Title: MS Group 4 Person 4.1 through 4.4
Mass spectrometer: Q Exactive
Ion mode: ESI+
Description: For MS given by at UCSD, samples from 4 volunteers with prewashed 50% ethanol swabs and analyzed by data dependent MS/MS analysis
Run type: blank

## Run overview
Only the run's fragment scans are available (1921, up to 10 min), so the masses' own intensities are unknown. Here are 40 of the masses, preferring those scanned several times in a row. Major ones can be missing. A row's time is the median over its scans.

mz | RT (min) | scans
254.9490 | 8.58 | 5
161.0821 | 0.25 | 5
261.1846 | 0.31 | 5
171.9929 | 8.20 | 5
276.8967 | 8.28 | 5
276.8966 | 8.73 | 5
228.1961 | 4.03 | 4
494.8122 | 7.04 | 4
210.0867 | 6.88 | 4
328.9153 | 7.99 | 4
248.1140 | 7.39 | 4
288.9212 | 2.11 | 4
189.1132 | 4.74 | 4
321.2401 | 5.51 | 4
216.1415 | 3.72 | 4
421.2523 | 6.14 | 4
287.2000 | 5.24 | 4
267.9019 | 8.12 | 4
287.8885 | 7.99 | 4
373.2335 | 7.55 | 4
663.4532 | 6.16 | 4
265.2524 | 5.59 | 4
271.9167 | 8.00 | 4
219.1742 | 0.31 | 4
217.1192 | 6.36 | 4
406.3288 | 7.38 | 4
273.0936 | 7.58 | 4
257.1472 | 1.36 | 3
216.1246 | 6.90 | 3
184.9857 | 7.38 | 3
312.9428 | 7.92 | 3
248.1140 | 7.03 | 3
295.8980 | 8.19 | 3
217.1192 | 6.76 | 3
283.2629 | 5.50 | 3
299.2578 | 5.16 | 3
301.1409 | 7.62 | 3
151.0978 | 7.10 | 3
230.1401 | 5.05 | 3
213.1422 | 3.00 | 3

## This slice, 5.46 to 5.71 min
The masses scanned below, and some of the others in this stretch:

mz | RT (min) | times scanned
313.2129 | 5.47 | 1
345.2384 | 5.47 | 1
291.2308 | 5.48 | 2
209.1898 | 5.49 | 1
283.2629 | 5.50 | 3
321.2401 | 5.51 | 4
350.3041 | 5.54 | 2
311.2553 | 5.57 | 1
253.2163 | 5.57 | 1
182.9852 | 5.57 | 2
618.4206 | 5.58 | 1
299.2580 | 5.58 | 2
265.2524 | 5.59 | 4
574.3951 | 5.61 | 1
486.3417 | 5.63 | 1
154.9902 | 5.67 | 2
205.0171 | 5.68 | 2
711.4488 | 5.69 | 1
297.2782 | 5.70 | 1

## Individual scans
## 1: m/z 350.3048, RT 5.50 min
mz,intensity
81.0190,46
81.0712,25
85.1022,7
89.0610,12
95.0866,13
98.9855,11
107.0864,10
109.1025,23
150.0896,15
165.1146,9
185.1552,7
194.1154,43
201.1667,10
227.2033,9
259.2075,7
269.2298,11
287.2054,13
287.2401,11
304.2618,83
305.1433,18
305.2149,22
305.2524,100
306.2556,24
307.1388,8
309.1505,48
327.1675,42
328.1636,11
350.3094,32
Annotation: Tentative composition C22H40NO2+. A better scan would help confirm this. Much of the strong signal is not assigned to this ion.

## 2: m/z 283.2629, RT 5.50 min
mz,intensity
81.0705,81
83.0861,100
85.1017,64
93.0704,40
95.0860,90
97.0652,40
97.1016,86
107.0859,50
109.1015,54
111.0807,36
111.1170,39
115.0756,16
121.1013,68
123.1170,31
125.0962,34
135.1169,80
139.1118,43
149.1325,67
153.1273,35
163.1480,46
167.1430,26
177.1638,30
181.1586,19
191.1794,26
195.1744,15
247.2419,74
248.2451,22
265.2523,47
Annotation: C18H35O2+; most likely C18H34O2 as [M+H]+. No structure assigned.
Assigned peaks: 81.0705 = C6H9+; 83.0861 = C6H11+; 85.1017 = C6H13+; 93.0704 = C7H9+; 95.0860 = C7H11+; 97.0652 = C6H9O+; 97.1016 = C7H13+; 107.0859 = C8H11+; 109.1015 = C8H13+; 111.0807 = C7H11O+; 111.1170 = C8H15+; 115.0756 = C6H11O2+; 121.1013 = C9H13+; 123.1170 = C9H15+; 125.0962 = C8H13O+; 135.1169 = C10H15+; 139.1118 = C9H15O+; 149.1325 = C11H17+; 153.1273 = C10H17O+; 167.1430 = C11H19O+; 181.1586 = C12H21O+; 195.1744 = C13H23O+ (loss of C5H12O); 247.2419 = C18H31+ (loss of 2 H2O)

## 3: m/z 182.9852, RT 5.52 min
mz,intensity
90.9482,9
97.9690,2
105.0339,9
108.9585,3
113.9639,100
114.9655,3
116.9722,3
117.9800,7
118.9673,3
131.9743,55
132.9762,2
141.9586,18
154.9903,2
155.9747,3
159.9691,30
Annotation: Reads as inorganic or metal-containing ion.

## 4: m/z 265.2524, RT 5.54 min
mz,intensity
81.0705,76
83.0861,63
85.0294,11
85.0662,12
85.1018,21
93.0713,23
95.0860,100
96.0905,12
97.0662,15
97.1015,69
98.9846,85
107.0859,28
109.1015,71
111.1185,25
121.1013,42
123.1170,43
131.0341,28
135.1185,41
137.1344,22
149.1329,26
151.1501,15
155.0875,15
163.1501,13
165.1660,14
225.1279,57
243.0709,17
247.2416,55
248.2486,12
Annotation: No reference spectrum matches. No confident formula. Precursor loses H2O to 247.2416. Fragments with one fitting formula: 149.1329 C11H17+, 123.1170 C9H15+, 121.1013 C9H13+, 109.1015 C8H13+, 107.0859 C8H11+, 97.1015 C7H13+, 95.0860 C7H11+, 85.1018 C6H13+, 83.0861 C6H11+, 81.0705 C6H9+.

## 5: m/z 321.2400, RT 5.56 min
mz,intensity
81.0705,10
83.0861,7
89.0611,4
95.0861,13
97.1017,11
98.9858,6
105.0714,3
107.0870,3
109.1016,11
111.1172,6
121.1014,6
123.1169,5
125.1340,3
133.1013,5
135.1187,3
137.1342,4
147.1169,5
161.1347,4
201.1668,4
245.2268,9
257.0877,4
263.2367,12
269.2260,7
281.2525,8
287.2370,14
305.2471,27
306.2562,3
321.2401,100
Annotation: C18H34NaO3+; most likely C18H34O3 as [M+Na]+. No structure assigned.

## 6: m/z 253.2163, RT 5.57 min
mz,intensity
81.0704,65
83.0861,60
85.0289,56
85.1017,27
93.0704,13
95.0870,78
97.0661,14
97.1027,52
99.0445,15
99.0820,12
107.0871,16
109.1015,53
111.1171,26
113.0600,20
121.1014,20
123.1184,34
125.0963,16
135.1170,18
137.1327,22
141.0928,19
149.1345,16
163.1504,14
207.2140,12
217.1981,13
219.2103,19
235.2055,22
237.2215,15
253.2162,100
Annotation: Ion formula C16H29O2+; adduct and structure open.

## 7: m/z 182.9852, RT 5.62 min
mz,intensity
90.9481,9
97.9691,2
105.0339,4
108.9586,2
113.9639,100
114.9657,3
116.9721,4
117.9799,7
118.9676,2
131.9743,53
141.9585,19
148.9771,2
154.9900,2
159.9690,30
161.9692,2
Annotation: Reads as inorganic or metal-containing ion.

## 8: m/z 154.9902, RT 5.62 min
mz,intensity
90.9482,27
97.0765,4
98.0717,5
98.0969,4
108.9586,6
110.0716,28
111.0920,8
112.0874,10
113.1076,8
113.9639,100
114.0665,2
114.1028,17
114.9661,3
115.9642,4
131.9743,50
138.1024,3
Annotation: Likely iron adduct ion: FeC4H7N2O+.

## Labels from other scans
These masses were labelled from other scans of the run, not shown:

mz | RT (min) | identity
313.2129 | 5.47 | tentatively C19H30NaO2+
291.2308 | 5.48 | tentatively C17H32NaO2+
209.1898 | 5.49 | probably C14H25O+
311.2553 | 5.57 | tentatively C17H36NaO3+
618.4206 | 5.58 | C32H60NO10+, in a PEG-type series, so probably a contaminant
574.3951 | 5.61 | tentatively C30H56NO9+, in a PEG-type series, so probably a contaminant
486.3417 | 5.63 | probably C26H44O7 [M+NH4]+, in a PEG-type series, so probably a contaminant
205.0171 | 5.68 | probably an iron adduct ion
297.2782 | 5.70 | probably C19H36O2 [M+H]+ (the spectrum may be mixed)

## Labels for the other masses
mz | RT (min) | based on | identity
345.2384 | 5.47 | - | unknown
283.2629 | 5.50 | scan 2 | probably C18H34O2 [M+H]+
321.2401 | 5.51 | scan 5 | probably C18H34O3 [M+Na]+
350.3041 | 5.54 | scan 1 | tentatively C22H40NO2+ (the spectrum may be mixed)
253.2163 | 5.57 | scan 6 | probably C16H29O2+
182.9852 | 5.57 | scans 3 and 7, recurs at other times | probably an inorganic or metal-containing ion (perhaps background, or a peak's tail)
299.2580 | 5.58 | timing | probably [M+H]+ of the molecule that gives 321.2401 (C18H34O3)
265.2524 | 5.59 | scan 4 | unknown
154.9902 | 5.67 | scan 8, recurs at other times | probably an iron adduct ion (perhaps background, or a peak's tail)
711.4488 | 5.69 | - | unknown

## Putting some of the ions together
- At 5.51 min, 2 masses probably come from one molecule, C18H34O3: 321.2401 [M+Na]+ and 299.2580 [M+H]+.